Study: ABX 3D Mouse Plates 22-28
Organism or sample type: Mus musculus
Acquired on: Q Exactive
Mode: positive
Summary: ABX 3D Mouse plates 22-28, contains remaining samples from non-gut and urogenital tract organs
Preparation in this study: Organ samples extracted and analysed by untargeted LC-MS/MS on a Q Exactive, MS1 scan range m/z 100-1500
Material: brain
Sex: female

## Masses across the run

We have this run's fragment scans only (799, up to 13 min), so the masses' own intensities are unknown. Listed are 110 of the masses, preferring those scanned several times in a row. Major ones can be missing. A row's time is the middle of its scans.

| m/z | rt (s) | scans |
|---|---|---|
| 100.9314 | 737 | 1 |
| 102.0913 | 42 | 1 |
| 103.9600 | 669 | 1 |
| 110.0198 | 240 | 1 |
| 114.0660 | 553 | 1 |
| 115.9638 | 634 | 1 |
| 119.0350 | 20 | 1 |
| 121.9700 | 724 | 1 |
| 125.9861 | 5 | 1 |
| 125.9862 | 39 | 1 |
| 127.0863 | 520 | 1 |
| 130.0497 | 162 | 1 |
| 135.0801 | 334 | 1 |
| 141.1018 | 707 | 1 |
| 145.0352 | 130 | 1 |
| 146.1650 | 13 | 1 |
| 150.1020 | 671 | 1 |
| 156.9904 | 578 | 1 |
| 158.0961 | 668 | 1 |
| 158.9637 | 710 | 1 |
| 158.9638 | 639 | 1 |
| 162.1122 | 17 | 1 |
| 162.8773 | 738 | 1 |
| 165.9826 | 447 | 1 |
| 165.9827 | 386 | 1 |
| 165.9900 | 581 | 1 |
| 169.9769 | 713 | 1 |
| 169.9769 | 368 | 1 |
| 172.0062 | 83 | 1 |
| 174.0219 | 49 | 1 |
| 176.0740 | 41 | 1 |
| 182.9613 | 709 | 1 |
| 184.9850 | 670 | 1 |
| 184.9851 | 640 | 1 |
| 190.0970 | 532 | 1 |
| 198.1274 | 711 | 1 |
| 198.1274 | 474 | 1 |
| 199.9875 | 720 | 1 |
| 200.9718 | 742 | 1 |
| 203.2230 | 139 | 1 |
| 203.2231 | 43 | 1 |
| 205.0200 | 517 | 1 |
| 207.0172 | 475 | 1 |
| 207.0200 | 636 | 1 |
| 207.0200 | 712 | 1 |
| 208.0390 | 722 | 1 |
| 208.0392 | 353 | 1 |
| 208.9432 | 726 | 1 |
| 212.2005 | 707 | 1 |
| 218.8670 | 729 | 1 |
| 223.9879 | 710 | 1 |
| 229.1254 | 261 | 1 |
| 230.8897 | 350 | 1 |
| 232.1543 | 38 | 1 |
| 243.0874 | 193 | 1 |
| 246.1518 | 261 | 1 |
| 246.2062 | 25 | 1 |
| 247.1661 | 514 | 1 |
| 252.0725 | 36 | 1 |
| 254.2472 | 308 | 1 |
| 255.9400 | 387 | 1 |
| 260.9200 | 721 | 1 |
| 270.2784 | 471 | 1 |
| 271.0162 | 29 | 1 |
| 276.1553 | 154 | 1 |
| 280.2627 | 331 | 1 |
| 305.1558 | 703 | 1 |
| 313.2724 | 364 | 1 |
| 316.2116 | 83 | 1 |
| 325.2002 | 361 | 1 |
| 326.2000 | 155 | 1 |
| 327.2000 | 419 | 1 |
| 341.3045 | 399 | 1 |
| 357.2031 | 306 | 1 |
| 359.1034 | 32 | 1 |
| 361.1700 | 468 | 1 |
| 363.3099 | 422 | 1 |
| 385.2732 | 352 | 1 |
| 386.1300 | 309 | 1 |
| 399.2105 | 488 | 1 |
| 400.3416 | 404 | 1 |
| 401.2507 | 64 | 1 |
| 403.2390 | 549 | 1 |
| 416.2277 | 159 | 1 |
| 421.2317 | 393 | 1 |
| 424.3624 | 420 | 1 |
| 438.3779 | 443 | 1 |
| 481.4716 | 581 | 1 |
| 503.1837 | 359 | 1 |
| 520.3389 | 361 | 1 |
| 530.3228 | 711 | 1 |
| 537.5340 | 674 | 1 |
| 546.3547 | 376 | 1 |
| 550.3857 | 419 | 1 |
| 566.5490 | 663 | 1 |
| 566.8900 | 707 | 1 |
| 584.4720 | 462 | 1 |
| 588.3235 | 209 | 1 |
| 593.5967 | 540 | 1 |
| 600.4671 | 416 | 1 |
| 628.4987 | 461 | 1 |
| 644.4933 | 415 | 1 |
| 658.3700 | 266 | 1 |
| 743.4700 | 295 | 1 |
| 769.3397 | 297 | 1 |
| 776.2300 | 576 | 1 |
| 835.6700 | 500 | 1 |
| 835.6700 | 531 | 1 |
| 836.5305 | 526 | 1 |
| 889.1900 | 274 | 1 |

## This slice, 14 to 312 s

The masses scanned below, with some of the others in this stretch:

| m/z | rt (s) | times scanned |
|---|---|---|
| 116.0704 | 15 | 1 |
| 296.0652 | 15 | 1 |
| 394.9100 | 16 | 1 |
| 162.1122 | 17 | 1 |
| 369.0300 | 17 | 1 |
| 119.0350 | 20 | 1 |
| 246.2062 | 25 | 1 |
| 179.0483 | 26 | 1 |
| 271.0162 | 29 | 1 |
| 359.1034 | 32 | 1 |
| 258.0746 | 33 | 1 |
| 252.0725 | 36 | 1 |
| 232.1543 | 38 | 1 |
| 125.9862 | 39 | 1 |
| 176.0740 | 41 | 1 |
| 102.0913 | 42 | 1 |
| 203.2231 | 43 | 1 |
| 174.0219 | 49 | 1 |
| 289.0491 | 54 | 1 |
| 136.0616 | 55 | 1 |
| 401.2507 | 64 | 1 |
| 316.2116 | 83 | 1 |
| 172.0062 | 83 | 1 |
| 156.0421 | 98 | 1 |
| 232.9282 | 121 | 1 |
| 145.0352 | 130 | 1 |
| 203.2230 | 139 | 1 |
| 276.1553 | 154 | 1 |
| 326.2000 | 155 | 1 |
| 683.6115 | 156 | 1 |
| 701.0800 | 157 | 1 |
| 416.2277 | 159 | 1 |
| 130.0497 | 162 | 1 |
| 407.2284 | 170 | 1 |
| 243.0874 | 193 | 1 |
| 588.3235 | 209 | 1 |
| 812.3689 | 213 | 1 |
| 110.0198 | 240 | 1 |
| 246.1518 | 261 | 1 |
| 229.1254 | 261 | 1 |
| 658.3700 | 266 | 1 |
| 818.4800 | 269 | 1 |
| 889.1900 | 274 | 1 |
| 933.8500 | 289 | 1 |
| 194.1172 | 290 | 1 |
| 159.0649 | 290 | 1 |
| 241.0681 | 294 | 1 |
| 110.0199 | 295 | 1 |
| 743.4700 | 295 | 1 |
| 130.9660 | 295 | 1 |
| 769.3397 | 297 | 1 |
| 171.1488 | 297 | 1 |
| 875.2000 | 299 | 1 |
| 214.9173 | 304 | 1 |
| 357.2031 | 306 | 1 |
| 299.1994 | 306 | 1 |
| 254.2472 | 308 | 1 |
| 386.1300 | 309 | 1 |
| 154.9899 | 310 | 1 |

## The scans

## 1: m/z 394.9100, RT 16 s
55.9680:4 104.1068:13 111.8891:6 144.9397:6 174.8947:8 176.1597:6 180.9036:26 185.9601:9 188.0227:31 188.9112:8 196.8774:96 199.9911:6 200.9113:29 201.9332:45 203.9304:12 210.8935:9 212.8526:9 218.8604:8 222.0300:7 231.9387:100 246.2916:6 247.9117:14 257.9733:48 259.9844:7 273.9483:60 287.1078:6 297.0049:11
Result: Likely inorganic or metal-containing ion.

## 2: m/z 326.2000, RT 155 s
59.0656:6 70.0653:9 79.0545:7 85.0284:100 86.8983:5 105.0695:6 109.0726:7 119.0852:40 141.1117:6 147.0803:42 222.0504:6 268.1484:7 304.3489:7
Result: Fragments with one fitting formula: 119.0852 C9H11+, 105.0695 C8H9+, 85.0284 C4H5O2+, 79.0545 C6H7+, 70.0653 C4H8N+. Ranked ion formulas (unconfirmed): C14H32NO5S+, score 0.18.

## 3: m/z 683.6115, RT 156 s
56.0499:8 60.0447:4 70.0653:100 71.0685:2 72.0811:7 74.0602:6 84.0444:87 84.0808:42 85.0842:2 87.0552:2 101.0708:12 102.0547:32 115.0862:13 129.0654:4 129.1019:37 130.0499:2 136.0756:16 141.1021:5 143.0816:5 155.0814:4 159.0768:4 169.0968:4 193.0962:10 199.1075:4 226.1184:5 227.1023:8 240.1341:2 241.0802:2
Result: Fragments with one fitting formula: 141.1021 C7H13N2O+, 136.0756 C8H10NO+, 115.0862 C5H11N2O+, 102.0547 C4H8NO2+, 101.0708 C4H9N2O+, 84.0808 C5H10N+, 84.0444 C4H6NO+, 74.0602 C3H8NO+, 72.0811 C4H10N+, 70.0653 C4H8N+, 56.0499 C3H6N+. Commonly read as 136.0756 (tyrosine immonium), 84.0808 (lysine or pipecolate immonium), 84.0444 (glutamate or glutamine fragment), though other structures fit.

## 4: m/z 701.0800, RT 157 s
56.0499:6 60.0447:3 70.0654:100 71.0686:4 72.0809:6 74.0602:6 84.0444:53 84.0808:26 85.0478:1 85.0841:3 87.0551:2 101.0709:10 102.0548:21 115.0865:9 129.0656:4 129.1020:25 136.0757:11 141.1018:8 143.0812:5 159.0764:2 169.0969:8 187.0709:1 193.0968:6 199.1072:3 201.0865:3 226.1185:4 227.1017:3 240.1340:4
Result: Fragments with one fitting formula: 169.0969 C8H13N2O2+, 136.0757 C8H10NO+, 129.1020 C6H13N2O+, 115.0865 C5H11N2O+, 102.0548 C4H8NO2+, 101.0709 C4H9N2O+, 84.0808 C5H10N+, 84.0444 C4H6NO+, 74.0602 C3H8NO+, 72.0809 C4H10N+, 70.0654 C4H8N+, 56.0499 C3H6N+. Commonly read as 84.0808 (lysine or pipecolate immonium), 84.0444 (glutamate or glutamine fragment), 70.0654 (proline immonium), though other structures fit.

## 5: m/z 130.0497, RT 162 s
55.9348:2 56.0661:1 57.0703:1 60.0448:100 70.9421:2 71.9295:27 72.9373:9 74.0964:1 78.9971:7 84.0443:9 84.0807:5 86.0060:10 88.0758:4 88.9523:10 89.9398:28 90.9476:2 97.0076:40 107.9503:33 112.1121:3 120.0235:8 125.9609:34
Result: Composition C5H8NO3+; not identified further. Some main peaks are unassigned, so the spectrum may be mixed.

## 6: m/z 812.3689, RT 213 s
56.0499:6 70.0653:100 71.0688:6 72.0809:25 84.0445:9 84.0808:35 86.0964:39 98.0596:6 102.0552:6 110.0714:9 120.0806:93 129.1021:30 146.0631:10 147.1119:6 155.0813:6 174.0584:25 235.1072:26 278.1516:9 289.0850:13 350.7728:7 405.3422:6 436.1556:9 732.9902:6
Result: Fragments with one fitting formula: 155.0813 C7H11N2O2+, 147.1119 C6H15N2O2+, 129.1021 C6H13N2O+, 120.0806 C8H10N+, 110.0714 C5H8N3+, 102.0552 C4H8NO2+, 86.0964 C5H12N+, 84.0808 C5H10N+, 84.0445 C4H6NO+, 72.0809 C4H10N+, 70.0653 C4H8N+, 56.0499 C3H6N+. Commonly read as 120.0806 (phenylalanine immonium), 86.0964 (leucine or isoleucine immonium), 84.0808 (lysine or pipecolate immonium), though other structures fit.

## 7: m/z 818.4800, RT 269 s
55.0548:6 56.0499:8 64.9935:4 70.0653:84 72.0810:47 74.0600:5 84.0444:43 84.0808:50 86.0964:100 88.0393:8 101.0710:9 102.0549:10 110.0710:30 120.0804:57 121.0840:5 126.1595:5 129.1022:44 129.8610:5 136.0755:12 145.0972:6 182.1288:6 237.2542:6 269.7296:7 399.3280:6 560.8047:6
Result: Fragments with one fitting formula: 145.0972 C6H13N2O2+, 136.0755 C8H10NO+, 129.1022 C6H13N2O+, 120.0804 C8H10N+, 110.0710 C5H8N3+, 102.0549 C4H8NO2+, 101.0710 C4H9N2O+, 88.0393 C3H6NO2+, 86.0964 C5H12N+, 84.0808 C5H10N+, 84.0444 C4H6NO+, 72.0810 C4H10N+, 70.0653 C4H8N+, 56.0499 C3H6N+, 55.0548 C4H7+. Commonly read as 120.0804 (phenylalanine immonium), 110.0710 (histidine immonium), 86.0964 (leucine or isoleucine immonium), though other structures fit.

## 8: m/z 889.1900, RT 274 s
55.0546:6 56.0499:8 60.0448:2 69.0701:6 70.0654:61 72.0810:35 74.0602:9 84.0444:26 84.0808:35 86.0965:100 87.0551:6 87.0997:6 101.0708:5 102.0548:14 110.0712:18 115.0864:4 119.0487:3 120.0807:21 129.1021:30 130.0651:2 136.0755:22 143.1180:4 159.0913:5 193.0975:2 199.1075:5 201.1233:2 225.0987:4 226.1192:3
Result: Fragments with one fitting formula: 159.0913 C10H11N2+, 136.0755 C8H10NO+, 129.1021 C6H13N2O+, 120.0807 C8H10N+, 110.0712 C5H8N3+, 102.0548 C4H8NO2+, 87.0551 C3H7N2O+, 86.0965 C5H12N+, 84.0808 C5H10N+, 84.0444 C4H6NO+, 74.0602 C3H8NO+, 72.0810 C4H10N+, 70.0654 C4H8N+, 69.0701 C5H9+, 56.0499 C3H6N+, 55.0546 C4H7+. Commonly read as 136.0755 (tyrosine immonium), 120.0807 (phenylalanine immonium), 110.0712 (histidine immonium), though other structures fit.

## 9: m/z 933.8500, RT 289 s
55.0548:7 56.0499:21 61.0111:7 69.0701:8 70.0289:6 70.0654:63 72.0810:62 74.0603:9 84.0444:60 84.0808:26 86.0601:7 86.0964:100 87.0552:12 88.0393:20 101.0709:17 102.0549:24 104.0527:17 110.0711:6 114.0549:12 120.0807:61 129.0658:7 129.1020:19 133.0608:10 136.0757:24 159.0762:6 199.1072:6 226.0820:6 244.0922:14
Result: Fragments with one fitting formula: 159.0762 C6H11N2O3+, 136.0757 C8H10NO+, 129.1020 C6H13N2O+, 129.0658 C5H9N2O2+, 120.0807 C8H10N+, 114.0549 C5H8NO2+, 110.0711 C5H8N3+, 102.0549 C4H8NO2+, 101.0709 C4H9N2O+, 88.0393 C3H6NO2+, 87.0552 C3H7N2O+, 86.0964 C5H12N+, 86.0601 C4H8NO+, 84.0808 C5H10N+, 84.0444 C4H6NO+, 74.0603 C3H8NO+, 72.0810 C4H10N+, 70.0654 C4H8N+, 70.0289 C3H4NO+, 69.0701 C5H9+, 56.0499 C3H6N+, 55.0548 C4H7+. Commonly read as 136.0757 (tyrosine immonium), 120.0807 (phenylalanine immonium), 86.0964 (leucine or isoleucine immonium), though other structures fit.

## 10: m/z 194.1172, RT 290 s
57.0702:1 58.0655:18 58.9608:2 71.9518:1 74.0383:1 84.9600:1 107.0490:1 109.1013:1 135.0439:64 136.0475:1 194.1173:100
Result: Tentatively (4-carboxyphenyl)methyl-trimethylazanium, C[N+](C)(C)Cc1ccc(C(=O)O)cc1 (C11H16NO2, [M]+).
Peak formulas, by exact mass:
- m/z 58.0655 C3H8N+ (C8H8O2 lost)
- m/z 135.0439 C8H7O2+ (C3H9N lost)
- m/z 194.1173 C11H16NO2+ (precursor)
Chance of each structure for C11H16NO2 [M]+:
- (4-carboxyphenyl)methyl-trimethylazanium, C[N+](C)(C)Cc1ccc(C(=O)O)cc1, p=58%
- (3-carboxyphenyl)methyl-trimethylazanium, C[N+](C)(C)Cc1cccc(C(=O)O)c1, p=6%
- something else, p=36%

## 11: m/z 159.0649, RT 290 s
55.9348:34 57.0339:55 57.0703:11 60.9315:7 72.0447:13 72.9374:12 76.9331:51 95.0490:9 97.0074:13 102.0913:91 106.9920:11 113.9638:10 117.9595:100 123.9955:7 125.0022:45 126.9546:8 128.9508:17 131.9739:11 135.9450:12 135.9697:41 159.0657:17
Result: Best ion formula, uncertain: C7H11O4+. This scan alone may not settle the call.

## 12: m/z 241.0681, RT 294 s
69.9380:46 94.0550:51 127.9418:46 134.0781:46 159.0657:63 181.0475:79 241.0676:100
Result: Tentatively triacetin, CC(=O)OCC(COC(C)=O)OC(C)=O (C9H14O6, [M+Na]+).

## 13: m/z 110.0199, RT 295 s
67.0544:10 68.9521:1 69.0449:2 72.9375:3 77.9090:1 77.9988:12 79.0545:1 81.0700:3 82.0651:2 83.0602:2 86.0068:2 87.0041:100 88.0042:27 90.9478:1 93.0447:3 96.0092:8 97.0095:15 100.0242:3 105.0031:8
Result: Likely inorganic or metal-containing ion.

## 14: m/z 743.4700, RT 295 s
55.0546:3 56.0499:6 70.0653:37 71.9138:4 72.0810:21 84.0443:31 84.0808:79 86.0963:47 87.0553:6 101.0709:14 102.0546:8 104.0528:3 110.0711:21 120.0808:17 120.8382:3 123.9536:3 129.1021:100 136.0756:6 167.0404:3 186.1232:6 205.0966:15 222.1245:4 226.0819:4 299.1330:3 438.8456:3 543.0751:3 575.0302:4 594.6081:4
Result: Fragments with one fitting formula: 136.0756 C8H10NO+, 129.1021 C6H13N2O+, 120.0808 C8H10N+, 110.0711 C5H8N3+, 102.0546 C4H8NO2+, 101.0709 C4H9N2O+, 87.0553 C3H7N2O+, 86.0963 C5H12N+, 84.0808 C5H10N+, 84.0443 C4H6NO+, 72.0810 C4H10N+, 70.0653 C4H8N+, 56.0499 C3H6N+. Commonly read as 120.0808 (phenylalanine immonium), 110.0711 (histidine immonium), 86.0963 (leucine or isoleucine immonium), though other structures fit.

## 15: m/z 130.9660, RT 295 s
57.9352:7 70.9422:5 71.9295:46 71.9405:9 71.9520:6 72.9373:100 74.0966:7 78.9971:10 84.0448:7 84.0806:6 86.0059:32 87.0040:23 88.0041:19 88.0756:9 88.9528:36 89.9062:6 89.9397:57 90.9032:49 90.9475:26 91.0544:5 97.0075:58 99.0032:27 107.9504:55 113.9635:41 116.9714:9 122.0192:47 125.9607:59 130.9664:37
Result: Reads as iron adduct ion (FeC2H5NO2+).

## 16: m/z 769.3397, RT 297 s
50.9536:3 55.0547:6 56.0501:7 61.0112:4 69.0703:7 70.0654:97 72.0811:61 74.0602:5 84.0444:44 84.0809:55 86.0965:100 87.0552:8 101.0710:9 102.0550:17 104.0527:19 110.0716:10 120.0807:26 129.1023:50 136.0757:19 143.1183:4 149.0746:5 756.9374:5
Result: Fragments with one fitting formula: 136.0757 C8H10NO+, 129.1023 C6H13N2O+, 120.0807 C8H10N+, 102.0550 C4H8NO2+, 101.0710 C4H9N2O+, 87.0552 C3H7N2O+, 86.0965 C5H12N+, 84.0809 C5H10N+, 84.0444 C4H6NO+, 74.0602 C3H8NO+, 72.0811 C4H10N+, 70.0654 C4H8N+, 69.0703 C5H9+, 56.0501 C3H6N+, 55.0547 C4H7+. Commonly read as 136.0757 (tyrosine immonium), 120.0807 (phenylalanine immonium), 86.0965 (leucine or isoleucine immonium), though other structures fit.

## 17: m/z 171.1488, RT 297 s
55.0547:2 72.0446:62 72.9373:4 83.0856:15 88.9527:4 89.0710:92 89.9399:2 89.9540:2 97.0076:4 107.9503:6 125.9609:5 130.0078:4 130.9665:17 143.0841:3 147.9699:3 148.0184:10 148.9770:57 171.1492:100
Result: Tentatively 3-Cyclohexyl-1,1-dimethylurea, CN(C)C(=O)NC1CCCCC1 (C9H18N2O, [M+H]+).
Peak formulas, by exact mass:
- m/z 72.0446 C3H6NO+ (C6H13N lost)
- m/z 83.0856 C6H11+ (C3H8N2O lost)
- m/z 89.0710 C3H9N2O+ (C6H10 lost)
- m/z 171.1492 C9H19N2O+ (precursor)
Chance of each structure for C9H18N2O [M+H]+:
- 3-Cyclohexyl-1,1-dimethylurea, CN(C)C(=O)NC1CCCCC1, p=59%
- something else, p=41%

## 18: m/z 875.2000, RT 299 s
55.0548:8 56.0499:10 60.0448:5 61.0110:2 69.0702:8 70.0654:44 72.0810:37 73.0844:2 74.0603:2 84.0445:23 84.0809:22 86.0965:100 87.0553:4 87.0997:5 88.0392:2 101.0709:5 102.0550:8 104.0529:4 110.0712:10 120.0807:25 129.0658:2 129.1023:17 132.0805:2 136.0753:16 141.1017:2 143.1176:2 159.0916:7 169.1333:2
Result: Fragments with one fitting formula: 159.0916 C10H11N2+, 136.0753 C8H10NO+, 129.1023 C6H13N2O+, 120.0807 C8H10N+, 110.0712 C5H8N3+, 102.0550 C4H8NO2+, 101.0709 C4H9N2O+, 86.0965 C5H12N+, 84.0809 C5H10N+, 84.0445 C4H6NO+, 72.0810 C4H10N+, 70.0654 C4H8N+, 69.0702 C5H9+, 56.0499 C3H6N+, 55.0548 C4H7+. Commonly read as 136.0753 (tyrosine immonium), 120.0807 (phenylalanine immonium), 86.0965 (leucine or isoleucine immonium), though other structures fit.

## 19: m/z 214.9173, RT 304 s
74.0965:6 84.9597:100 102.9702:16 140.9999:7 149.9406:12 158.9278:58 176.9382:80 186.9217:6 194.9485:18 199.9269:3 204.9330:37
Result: Likely inorganic or metal-containing ion.

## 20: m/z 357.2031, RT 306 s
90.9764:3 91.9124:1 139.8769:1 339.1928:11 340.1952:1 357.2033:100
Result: C20H30NaO4+; most likely C20H30O4 as [M+Na]+. No structure assigned.
Peak formulas, by exact mass:
- m/z 339.1928 C20H28NaO3+ (H2O lost)
- m/z 357.2033 C20H30NaO4+ (precursor)

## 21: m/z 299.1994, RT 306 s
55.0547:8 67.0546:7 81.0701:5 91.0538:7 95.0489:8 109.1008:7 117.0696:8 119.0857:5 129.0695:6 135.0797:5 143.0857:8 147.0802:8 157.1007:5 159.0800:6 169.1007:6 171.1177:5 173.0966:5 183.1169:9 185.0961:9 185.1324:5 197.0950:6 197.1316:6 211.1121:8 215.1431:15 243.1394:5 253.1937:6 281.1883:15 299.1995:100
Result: Tentatively 15-deoxy-PGJ2, CCCCCC=CC=C1C(=O)C=CC1CC=CCCCC(=O)O or a related isomer (C20H28O3, [M+H-H2O]+).
Peak formulas, by exact mass:
- m/z 55.0547 C4H7+
- m/z 67.0546 C5H7+
- m/z 81.0701 C6H9+
- m/z 91.0538 C7H7+
- m/z 95.0489 C6H7O+
- m/z 109.1008 C8H13+ (C12H14O2 lost)
- m/z 117.0696 C9H9+ (C11H18O2 lost)
- m/z 119.0857 C9H11+ (C11H16O2 lost)
- m/z 129.0695 C10H9+ (C10H18O2 lost)
- m/z 135.0797 C9H11O+ (C11H16O lost)
- m/z 143.0857 C11H11+ (C9H16O2 lost)
- m/z 147.0802 C10H11O+ (C10H16O lost)
- m/z 157.1007 C12H13+ (C8H14O2 lost)
- m/z 159.0800 C11H11O+ (C9H16O lost)
- m/z 169.1007 C13H13+ (C7H14O2 lost)
- m/z 173.0966 C12H13O+ (C8H14O lost)
- m/z 183.1169 C14H15+ (C6H12O2 lost)
- m/z 185.0961 C13H13O+ (C7H14O lost)
- m/z 185.1324 C14H17+ (C6H10O2 lost)
- m/z 197.0950 C14H13O+ (C6H14O lost)
- m/z 197.1316 C15H17+ (C5H10O2 lost)
- m/z 211.1121 C15H15O+ (C5H12O lost)
- m/z 215.1431 C15H19O+ (C5H8O lost)
- m/z 253.1937 C19H25+ (CH2O2 lost)
- m/z 299.1995 C20H27O2+ (precursor)
Chance of each structure:
- 15-deoxy-PGJ2, CCCCCC=CC=C1C(=O)C=CC1CC=CCCCC(=O)O as [M+H-H2O]+, p=27%
- Prostaglandin J2, CCCCCC(O)C=CC1C(=O)C=CC1CC=CCCCC(=O)O as [M+H-2H2O]+, p=17%
- CCCCCC=CC=C1C(=O)CC(O)C1CC=CCCCC(=O)O as [M+H-2H2O]+, p=7%
- 15-deoxy-Delta(12,14)-prostaglandin A2, CCCCCC=CC=C1C=CC(=O)C1CC=CCCCC(=O)O as [M+H-H2O]+, p=5%
- something else, p=44%

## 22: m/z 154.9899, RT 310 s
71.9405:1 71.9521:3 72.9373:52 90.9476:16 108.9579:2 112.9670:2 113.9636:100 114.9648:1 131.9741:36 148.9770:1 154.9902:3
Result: Likely inorganic or metal-containing ion.

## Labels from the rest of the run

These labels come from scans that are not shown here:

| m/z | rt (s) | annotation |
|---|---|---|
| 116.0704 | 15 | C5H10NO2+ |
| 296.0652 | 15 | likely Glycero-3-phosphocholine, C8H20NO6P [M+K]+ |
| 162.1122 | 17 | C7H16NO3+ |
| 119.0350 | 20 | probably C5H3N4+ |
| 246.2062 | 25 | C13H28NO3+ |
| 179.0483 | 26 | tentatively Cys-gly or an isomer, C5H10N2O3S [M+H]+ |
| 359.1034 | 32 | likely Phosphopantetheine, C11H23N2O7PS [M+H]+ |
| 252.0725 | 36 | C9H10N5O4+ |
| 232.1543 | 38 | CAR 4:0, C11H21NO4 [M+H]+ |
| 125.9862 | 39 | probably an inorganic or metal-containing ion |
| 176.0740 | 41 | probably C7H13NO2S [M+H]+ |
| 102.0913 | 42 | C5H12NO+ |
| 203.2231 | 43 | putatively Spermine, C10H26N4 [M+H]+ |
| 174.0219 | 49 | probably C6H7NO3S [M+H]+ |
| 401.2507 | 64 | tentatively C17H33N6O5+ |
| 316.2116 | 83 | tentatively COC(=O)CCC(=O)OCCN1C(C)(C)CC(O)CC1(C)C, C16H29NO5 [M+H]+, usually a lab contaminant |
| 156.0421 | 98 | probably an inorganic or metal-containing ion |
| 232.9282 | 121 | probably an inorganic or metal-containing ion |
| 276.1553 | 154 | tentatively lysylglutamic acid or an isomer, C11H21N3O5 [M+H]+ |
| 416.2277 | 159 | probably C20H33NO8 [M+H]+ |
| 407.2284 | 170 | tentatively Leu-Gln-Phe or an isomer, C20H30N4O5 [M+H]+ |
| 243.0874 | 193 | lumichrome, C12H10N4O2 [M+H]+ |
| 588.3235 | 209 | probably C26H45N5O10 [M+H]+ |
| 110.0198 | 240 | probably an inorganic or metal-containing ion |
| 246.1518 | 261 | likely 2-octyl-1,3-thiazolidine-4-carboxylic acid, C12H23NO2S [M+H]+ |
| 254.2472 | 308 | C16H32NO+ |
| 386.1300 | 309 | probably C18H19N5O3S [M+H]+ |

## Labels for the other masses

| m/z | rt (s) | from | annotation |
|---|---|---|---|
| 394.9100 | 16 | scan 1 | probably an inorganic or metal-containing ion |
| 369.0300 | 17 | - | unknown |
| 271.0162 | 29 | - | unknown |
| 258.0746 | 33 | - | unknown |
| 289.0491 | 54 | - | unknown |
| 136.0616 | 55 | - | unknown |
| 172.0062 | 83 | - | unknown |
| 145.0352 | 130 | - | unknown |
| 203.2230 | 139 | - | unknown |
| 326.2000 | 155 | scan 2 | unknown |
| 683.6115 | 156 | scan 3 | unknown |
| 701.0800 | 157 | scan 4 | unknown |
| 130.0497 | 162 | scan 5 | probably C5H8NO3+ (the spectrum may be mixed) |
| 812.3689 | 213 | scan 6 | unknown |
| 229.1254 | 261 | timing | probably [M+H-NH3]+ of the molecule that gives 246.1518 (likely 2-octyl-1,3-thiazolidine-4-carboxylic acid) |
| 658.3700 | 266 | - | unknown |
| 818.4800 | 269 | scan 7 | unknown |
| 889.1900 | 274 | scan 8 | unknown |
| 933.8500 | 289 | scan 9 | unknown |
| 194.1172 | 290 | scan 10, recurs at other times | tentatively (4-carboxyphenyl)methyl-trimethylazanium, C11H16NO2 [M]+, usually a lab contaminant (perhaps background, or a peak's tail) |
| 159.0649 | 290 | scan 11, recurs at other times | tentatively C7H11O4+ (perhaps background, or a peak's tail) |
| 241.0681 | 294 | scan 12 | tentatively triacetin, C9H14O6 [M+Na]+ |
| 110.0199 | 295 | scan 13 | probably an inorganic or metal-containing ion |
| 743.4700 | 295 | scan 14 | unknown |
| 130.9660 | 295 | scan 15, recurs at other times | probably an iron adduct ion (perhaps background, or a peak's tail) |
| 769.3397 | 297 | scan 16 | unknown |
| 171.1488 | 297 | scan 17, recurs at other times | tentatively 3-Cyclohexyl-1,1-dimethylurea, C9H18N2O [M+H]+ (perhaps background, or a peak's tail) |
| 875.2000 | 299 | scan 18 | unknown |
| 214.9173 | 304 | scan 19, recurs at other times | probably an inorganic or metal-containing ion (perhaps background, or a peak's tail) |
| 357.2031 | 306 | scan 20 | probably C20H30O4 [M+Na]+ |
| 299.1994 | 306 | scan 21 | tentatively 15-deoxy-PGJ2 or an isomer, C20H28O3 [M+H-H2O]+ |
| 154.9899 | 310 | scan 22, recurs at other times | probably an inorganic or metal-containing ion (perhaps background, or a peak's tail) |

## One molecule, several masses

- At 261 s, 2 masses probably come from one molecule, likely 2-octyl-1,3-thiazolidine-4-carboxylic acid (C12H23NO2S): 246.1518 [M+H]+ and 229.1254 [M+H-NH3]+.